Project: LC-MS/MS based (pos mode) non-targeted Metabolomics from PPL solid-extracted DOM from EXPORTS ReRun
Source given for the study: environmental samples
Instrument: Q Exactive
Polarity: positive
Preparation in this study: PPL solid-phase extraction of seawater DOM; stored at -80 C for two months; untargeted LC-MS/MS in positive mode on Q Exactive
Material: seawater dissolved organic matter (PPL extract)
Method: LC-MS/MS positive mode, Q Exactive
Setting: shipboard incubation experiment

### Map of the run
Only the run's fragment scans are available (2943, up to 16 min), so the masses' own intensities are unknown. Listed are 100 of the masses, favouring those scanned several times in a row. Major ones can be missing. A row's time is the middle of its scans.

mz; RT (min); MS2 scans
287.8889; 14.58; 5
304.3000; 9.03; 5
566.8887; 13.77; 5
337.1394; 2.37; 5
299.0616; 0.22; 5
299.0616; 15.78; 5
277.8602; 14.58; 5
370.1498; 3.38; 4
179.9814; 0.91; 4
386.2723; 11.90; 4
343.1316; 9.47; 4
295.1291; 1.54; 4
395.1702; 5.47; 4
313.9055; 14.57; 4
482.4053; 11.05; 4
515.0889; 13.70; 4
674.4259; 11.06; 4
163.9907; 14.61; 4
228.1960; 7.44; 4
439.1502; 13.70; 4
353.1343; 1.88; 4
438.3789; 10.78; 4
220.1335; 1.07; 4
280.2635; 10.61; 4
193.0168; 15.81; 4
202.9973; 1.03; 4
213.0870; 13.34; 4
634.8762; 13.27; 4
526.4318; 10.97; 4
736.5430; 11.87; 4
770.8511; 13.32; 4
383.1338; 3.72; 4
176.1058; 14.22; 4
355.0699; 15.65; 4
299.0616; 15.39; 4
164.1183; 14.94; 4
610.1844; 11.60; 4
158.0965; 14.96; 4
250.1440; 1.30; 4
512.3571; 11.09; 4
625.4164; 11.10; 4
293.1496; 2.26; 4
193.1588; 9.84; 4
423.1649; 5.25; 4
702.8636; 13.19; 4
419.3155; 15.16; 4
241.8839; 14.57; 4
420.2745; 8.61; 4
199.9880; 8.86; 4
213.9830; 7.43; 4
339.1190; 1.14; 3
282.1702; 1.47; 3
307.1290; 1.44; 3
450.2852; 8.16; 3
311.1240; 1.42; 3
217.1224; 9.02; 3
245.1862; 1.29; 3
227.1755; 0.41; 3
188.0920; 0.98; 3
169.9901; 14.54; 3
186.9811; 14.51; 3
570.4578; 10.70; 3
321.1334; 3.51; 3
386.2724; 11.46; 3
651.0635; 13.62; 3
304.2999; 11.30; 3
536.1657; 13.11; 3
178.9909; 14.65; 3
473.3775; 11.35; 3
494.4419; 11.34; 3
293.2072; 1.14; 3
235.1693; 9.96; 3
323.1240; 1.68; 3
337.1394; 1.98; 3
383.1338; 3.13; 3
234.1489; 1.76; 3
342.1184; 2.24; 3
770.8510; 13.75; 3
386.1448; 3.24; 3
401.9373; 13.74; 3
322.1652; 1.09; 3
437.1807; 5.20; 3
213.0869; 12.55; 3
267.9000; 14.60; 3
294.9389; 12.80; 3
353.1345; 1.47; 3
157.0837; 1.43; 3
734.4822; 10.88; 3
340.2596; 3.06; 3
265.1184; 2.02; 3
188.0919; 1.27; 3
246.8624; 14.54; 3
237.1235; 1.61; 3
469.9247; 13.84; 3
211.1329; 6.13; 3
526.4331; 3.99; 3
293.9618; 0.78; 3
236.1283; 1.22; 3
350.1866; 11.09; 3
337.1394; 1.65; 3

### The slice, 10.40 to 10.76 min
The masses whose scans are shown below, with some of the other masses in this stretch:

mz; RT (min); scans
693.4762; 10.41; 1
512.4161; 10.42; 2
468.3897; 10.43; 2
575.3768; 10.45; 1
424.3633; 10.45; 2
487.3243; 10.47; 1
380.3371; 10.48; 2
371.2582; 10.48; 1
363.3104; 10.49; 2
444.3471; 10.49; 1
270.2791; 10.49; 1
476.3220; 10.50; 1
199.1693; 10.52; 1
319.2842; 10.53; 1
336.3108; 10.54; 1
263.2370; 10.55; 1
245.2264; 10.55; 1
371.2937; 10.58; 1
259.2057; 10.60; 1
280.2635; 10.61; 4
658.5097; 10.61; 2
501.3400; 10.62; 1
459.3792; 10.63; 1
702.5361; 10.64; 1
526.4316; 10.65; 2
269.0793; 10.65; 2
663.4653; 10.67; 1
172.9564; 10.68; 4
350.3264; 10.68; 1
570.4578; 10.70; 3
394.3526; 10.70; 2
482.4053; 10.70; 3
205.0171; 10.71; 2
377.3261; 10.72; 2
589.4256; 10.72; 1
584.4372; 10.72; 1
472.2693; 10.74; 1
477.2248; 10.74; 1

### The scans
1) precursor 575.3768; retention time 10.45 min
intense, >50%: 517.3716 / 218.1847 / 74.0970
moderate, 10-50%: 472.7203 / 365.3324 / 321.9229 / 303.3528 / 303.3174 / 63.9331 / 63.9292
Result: The ion is C28H56NaO10+. Another ion of the same compound would help confirm this.

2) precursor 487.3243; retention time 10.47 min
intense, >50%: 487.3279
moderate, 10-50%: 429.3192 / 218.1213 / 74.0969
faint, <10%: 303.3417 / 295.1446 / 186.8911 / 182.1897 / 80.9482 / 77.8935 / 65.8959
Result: Tentative composition C24H48NaO8+. A better scan would help confirm this.

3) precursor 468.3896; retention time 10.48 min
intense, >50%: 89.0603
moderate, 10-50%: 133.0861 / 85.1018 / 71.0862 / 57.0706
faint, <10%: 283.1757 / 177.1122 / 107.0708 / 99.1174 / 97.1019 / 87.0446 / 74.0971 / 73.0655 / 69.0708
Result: [M+NH4]+ of C24H50O7; a weak lead is Hexaethylene glycol monododecyl ether, CCCCCCCCCCCCOCCOCCOCCOCCOCCOCCO or something close to it.
Fragment ions: 57.0706 C4H9+; 71.0862 C5H11+; 73.0655 C4H9O+; 85.1018 C6H13+; 283.1757 C12H27O7+

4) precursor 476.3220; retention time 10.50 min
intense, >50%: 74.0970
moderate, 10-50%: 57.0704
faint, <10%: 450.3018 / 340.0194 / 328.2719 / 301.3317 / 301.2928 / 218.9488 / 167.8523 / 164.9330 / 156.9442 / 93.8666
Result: Small ions: 74.0970 C4H12N+, 57.0704 C4H9+. Formula candidates: C24H46NO8+ 0.49.

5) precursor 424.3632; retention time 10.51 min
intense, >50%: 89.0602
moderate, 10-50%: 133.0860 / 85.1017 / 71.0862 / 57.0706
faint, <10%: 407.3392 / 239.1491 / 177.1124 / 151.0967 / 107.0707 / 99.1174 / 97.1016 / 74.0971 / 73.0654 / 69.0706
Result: [M+NH4]+ of C22H46O6; a weak lead is Laureth-5, CCCCCCCCCCCCOCCOCCOCCOCCOCCO or something close to it. Likely class: Organooxygen compounds.
Fragment ions: 57.0706 C4H9+; 71.0862 C5H11+; 73.0654 C4H9O+; 85.1017 C6H13+; 239.1491 C10H23O6+

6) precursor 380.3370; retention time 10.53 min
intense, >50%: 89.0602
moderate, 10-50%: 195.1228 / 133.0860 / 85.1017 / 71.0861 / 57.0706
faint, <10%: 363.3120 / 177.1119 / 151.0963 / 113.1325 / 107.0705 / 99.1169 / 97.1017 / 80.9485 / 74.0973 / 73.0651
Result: Likely 3,6,9,12-Tetraoxatetracosan-1-ol, CCCCCCCCCCCCOCCOCCOCCOCCO or a close isomer (C20H42O5, [M+NH4]+). Likely class: Organooxygen compounds.
Fragment ions: 57.0706 C4H9+; 71.0861 C5H11+; 85.1017 C6H13+; 107.0705 C4H11O3+; 151.0963 C6H15O4+; 195.1228 C8H19O5+; 363.3120 C20H43O5+

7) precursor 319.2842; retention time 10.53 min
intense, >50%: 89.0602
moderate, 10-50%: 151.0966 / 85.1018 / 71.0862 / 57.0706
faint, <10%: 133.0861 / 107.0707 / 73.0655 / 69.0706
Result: Level 2: Triethylene Glycol Monododecyl Ether | C18H38O4 | [M+H]+ | CCCCCCCCCCCCOCCOCCOCCO Chain, branch and double-bond positions are not determined.
Fragment ions: 57.0706 C4H9+; 71.0862 C5H11+; 73.0655 C4H9O+; 85.1018 C6H13+; 107.0707 C4H11O3+; 151.0966 C6H15O4+

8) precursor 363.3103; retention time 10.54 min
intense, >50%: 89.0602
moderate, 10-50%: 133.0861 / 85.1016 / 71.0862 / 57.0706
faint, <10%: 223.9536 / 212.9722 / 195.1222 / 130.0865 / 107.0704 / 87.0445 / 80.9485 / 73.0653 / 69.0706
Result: Comes out with scan 6, and the two masses fit one molecule, C20H42O5, as [M+NH4]+ there and [M+H]+ here. Likely 3,6,9,12-Tetraoxatetracosan-1-ol, CCCCCCCCCCCCOCCOCCOCCOCCO or a close isomer (C20H42O5, [M+H]+). Likely class: Organooxygen compounds.
Fragment ions: 57.0706 C4H9+; 71.0862 C5H11+; 73.0653 C4H9O+; 85.1016 C6H13+; 107.0704 C4H11O3+

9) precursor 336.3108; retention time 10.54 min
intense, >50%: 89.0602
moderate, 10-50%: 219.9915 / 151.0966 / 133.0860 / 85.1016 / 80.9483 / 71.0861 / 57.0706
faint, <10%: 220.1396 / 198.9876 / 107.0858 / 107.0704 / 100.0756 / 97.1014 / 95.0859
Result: Elutes with scan 7, and the two masses fit one molecule, C18H38O4, as [M+H]+ there and [M+NH4]+ here. Likely Triethylene Glycol Monododecyl Ether, CCCCCCCCCCCCOCCOCCOCCO or a close isomer (C18H38O4, [M+NH4]+).
Fragment ions: 57.0706 C4H9+; 71.0861 C5H11+; 85.1016 C6H13+; 97.1014 C7H13+; 107.0704 C4H11O3+; 151.0966 C6H15O4+

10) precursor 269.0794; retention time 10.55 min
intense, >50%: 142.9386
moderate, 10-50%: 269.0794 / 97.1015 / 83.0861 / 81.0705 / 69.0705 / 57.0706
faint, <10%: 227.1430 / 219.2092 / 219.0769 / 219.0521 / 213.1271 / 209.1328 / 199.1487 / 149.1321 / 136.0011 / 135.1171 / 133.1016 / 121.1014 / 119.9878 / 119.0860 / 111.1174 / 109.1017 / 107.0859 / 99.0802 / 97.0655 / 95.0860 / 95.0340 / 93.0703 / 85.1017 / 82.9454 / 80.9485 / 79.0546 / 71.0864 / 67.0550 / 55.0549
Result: Small ions: 133.1016 C10H13+, 111.1174 C8H15+, 107.0859 C8H11+, 97.1015 C7H13+, 95.0860 C7H11+, 93.0703 C7H9+, 83.0861 C6H11+, 81.0705 C6H9+, 69.0705 C5H9+.

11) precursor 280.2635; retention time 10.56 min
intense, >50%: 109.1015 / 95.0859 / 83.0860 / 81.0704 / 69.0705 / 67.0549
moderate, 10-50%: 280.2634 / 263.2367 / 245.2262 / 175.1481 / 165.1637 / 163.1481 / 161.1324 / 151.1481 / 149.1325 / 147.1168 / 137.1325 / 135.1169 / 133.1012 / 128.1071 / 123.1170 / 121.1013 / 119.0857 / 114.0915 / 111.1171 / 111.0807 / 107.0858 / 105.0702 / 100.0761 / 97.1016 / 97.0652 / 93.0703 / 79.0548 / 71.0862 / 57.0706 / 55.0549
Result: A weak lead: FA 18:2 amide, C18H33NO, [M+H]+.
Fragment ions: 55.0549 C4H7+; 57.0706 C4H9+; 67.0549 C5H7+; 69.0705 C5H9+; 71.0862 C5H11+; 79.0548 C6H7+; 81.0704 C6H9+; 83.0860 C6H11+; 93.0703 C7H9+; 95.0859 C7H11+; 97.0652 C6H9O+; 97.1016 C7H13+; 100.0761 C5H10NO+; 105.0702 C8H9+; 107.0858 C8H11+; 109.1015 C8H13+; 111.0807 C7H11O+; 111.1171 C8H15+; 114.0915 C6H12NO+; 119.0857 C9H11+; 121.1013 C9H13+; 123.1170 C9H15+; 128.1071 C7H14NO+; 133.1012 C10H13+; 135.1169 C10H15+; 137.1325 C10H17+; 147.1168 C11H15+; 149.1325 C11H17+; 151.1481 C11H19+; 163.1481 C12H19+; 165.1637 C12H21+; 280.2634 precursor

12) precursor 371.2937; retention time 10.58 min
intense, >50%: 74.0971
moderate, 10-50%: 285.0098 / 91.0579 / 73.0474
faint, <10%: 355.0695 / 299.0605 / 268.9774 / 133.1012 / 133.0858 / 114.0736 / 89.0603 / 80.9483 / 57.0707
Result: Small ions: 89.0603 C4H9O2+, 74.0971 C4H12N+.

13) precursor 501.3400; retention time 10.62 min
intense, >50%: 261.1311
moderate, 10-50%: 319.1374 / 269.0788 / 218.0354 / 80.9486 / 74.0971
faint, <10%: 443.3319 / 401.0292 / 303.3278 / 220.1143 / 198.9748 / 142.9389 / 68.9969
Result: C25H50NaO8+; most likely C25H50O8 as [M+Na]+. No structure assigned. Another ion of the same compound would help confirm this.
Fragment ions: 68.9969 C3HO2+; 261.1311 C10H22NaO6+; 319.1374 C12H24NaO8+

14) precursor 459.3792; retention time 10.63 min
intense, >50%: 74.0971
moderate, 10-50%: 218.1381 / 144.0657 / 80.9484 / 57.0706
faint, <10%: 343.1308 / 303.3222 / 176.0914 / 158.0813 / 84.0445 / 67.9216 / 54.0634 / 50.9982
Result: Formula candidates: C25H51N2O5+ 0.58. If C25H51N2O5+: fragments: 176.0914 C7H14NO4+, 158.0813 C7H12NO3+, 144.0657 C6H10NO3+, 84.0445 C4H6NO+, 74.0971 C4H12N+, 57.0706 C4H9+.

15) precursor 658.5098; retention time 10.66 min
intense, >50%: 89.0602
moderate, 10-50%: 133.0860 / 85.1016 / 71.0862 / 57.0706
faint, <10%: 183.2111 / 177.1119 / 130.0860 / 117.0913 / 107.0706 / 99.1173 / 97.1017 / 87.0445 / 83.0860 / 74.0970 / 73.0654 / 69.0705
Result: [M+NH4]+ of C33H68O11; a weak lead is C13-Alcohol-10-ethoxylate, CCCCCCCCCCCCCOCCOCCOCCOCCOCCOCCOCCOCCOCCOCCO or something close to it.
Possible structures for C33H68O11 [M+NH4]+ (probability): C13-Alcohol-10-ethoxylate, CCCCCCCCCCCCCOCCOCCOCCOCCOCCOCCOCCOCCOCCOCCO (0.38); CC(C)CCCCCCCCCCOCCOCCOCCOCCOCCOCCOCCOCCOCCOCCO (0.04); something else (0.58)
Fragment ions: 57.0706 C4H9+; 71.0862 C5H11+; 73.0654 C4H9O+; 85.1016 C6H13+; 87.0445 C4H7O2+; 89.0602 C4H9O2+; 117.0913 C6H13O2+; 133.0860 C6H13O3+; 177.1119 C8H17O4+

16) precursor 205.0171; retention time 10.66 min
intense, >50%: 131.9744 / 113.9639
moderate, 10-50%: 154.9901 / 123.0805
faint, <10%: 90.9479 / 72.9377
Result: Likely inorganic or metal-containing ion.

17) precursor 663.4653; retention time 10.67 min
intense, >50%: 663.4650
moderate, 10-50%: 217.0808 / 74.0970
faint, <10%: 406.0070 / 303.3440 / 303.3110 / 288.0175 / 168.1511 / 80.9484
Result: Comes out with scan 15, and the two masses fit one molecule, C33H68O11, as [M+NH4]+ there and [M+Na]+ here. The ion is then C33H68NaO11+.

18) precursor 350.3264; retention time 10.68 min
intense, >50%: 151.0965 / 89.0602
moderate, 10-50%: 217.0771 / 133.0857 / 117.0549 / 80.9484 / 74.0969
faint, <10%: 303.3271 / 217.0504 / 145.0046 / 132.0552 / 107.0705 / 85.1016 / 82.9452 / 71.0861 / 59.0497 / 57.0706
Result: [M+NH4]+ of C19H40O4; a weak lead is 2-[2-(2-tridecoxyethoxy)ethoxy]ethanol, CCCCCCCCCCCCCOCCOCCOCCO or something close to it.
Fragment ions: 57.0706 C4H9+; 59.0497 C3H7O+; 71.0861 C5H11+; 85.1016 C6H13+; 107.0705 C4H11O3+; 117.0549 C5H9O3+; 151.0965 C6H15O4+

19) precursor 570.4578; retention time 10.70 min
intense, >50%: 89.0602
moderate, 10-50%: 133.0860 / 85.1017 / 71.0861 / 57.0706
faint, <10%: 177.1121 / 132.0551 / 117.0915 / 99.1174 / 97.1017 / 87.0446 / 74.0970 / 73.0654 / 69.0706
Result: [M+NH4]+ of C29H60O9; a weak lead is CCCCCCCCCCCCCOCCOCCOCCOCCOCCOCCOCCOCCO or something close to it. Likely class: Organooxygen compounds.
Possible structures for C29H60O9 [M+NH4]+ (probability): CCCCCCCCCCCCCOCCOCCOCCOCCOCCOCCOCCOCCO (0.41); CC(C)CCCCCCCCCCOCCOCCOCCOCCOCCOCCOCCOCCO (0.10); something else (0.49)
Fragment ions: 57.0706 C4H9+; 71.0861 C5H11+; 73.0654 C4H9O+; 85.1017 C6H13+; 87.0446 C4H7O2+; 89.0602 C4H9O2+; 133.0860 C6H13O3+; 177.1121 C8H17O4+

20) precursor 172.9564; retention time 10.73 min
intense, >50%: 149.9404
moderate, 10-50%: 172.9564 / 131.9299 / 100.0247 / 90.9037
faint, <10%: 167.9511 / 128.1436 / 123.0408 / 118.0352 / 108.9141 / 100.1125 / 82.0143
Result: Likely inorganic or metal-containing ion.

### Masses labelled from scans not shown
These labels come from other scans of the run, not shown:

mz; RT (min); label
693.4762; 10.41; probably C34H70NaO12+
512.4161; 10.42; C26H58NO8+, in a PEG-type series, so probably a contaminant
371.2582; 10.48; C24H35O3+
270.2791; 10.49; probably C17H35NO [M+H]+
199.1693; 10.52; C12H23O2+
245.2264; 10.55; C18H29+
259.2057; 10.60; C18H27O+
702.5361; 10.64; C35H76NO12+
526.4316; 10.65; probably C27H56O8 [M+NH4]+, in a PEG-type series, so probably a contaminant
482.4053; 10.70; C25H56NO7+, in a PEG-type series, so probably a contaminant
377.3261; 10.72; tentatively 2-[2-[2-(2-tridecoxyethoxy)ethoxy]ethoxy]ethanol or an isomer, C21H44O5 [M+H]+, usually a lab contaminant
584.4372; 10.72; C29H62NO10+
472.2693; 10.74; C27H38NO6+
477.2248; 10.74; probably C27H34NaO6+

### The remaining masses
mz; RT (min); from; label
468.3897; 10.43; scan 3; tentatively Hexaethylene glycol monododecyl ether or an isomer, C24H50O7 [M+NH4]+, usually a lab contaminant
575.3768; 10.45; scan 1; probably C28H56NaO10+
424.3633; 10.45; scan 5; tentatively Laureth-5 or an isomer, C22H46O6 [M+NH4]+, usually a lab contaminant
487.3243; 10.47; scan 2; tentatively C24H48NaO8+
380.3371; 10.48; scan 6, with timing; probably [M+NH4]+ of the molecule that gives 363.3104 (likely 3,6,9,12-Tetraoxatetracosan-1-ol or an isomer), usually a lab contaminant
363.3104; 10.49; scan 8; likely 3,6,9,12-Tetraoxatetracosan-1-ol or an isomer, C20H42O5 [M+H]+, usually a lab contaminant
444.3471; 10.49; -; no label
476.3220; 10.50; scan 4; no label
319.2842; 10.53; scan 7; putatively Triethylene Glycol Monododecyl Ether or an isomer, C18H38O4 [M+H]+, usually a lab contaminant
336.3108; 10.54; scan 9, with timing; probably [M+NH4]+ of the molecule that gives 319.2842 (putatively Triethylene Glycol Monododecyl Ether or an isomer), usually a lab contaminant
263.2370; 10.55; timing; probably [M+H-NH3]+ of the molecule that gives 280.2635 (tentatively FA 18:2 amide)
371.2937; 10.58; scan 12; no label
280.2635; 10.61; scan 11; tentatively FA 18:2 amide, C18H33NO [M+H]+
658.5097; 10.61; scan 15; tentatively C13-Alcohol-10-ethoxylate or an isomer, C33H68O11 [M+NH4]+, usually a lab contaminant
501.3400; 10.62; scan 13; probably C25H50O8 [M+Na]+
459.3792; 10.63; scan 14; no label
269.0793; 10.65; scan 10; no label
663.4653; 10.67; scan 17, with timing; probably [M+Na]+ of the molecule that gives 658.5097 (tentatively C13-Alcohol-10-ethoxylate or an isomer), usually a lab contaminant
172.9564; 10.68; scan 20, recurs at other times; probably an inorganic or metal-containing ion (perhaps background, or a peak's tail)
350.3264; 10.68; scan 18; tentatively 2-[2-(2-tridecoxyethoxy)ethoxy]ethanol or an isomer, C19H40O4 [M+NH4]+, usually a lab contaminant
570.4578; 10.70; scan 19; tentatively CCCCCCCCCCCCCOCCOCCOCCOCCOCCOCCOCCOCCO or an isomer, C29H60O9 [M+NH4]+, usually a lab contaminant
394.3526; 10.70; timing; probably [M+NH4]+ of the molecule that gives 377.3261 (C21H44O5), usually a lab contaminant
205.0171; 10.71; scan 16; probably an inorganic or metal-containing ion
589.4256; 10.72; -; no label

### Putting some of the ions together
- At 10.49 min, 2 masses probably come from one molecule, likely 3,6,9,12-Tetraoxatetracosan-1-ol or an isomer (C20H42O5), usually a lab contaminant: 363.3104 [M+H]+ and 380.3371 [M+NH4]+.
- At 10.53 min, 2 masses probably come from one molecule, putatively Triethylene Glycol Monododecyl Ether or an isomer (C18H38O4), usually a lab contaminant: 319.2842 [M+H]+ and 336.3108 [M+NH4]+.
- At 10.61 min, 2 masses probably come from one molecule, tentatively FA 18:2 amide (C18H33NO): 280.2635 [M+H]+ and 263.2370 [M+H-NH3]+.
- At 10.61 min, 2 masses probably come from one molecule, tentatively C13-Alcohol-10-ethoxylate or an isomer (C33H68O11), usually a lab contaminant: 658.5097 [M+NH4]+ and 663.4653 [M+Na]+.
- At 10.72 min, 2 masses probably come from one molecule, tentatively 2-[2-[2-(2-tridecoxyethoxy)ethoxy]ethoxy]ethanol or an isomer (C21H44O5), usually a lab contaminant: 377.3261 [M+H]+ and 394.3526 [M+NH4]+.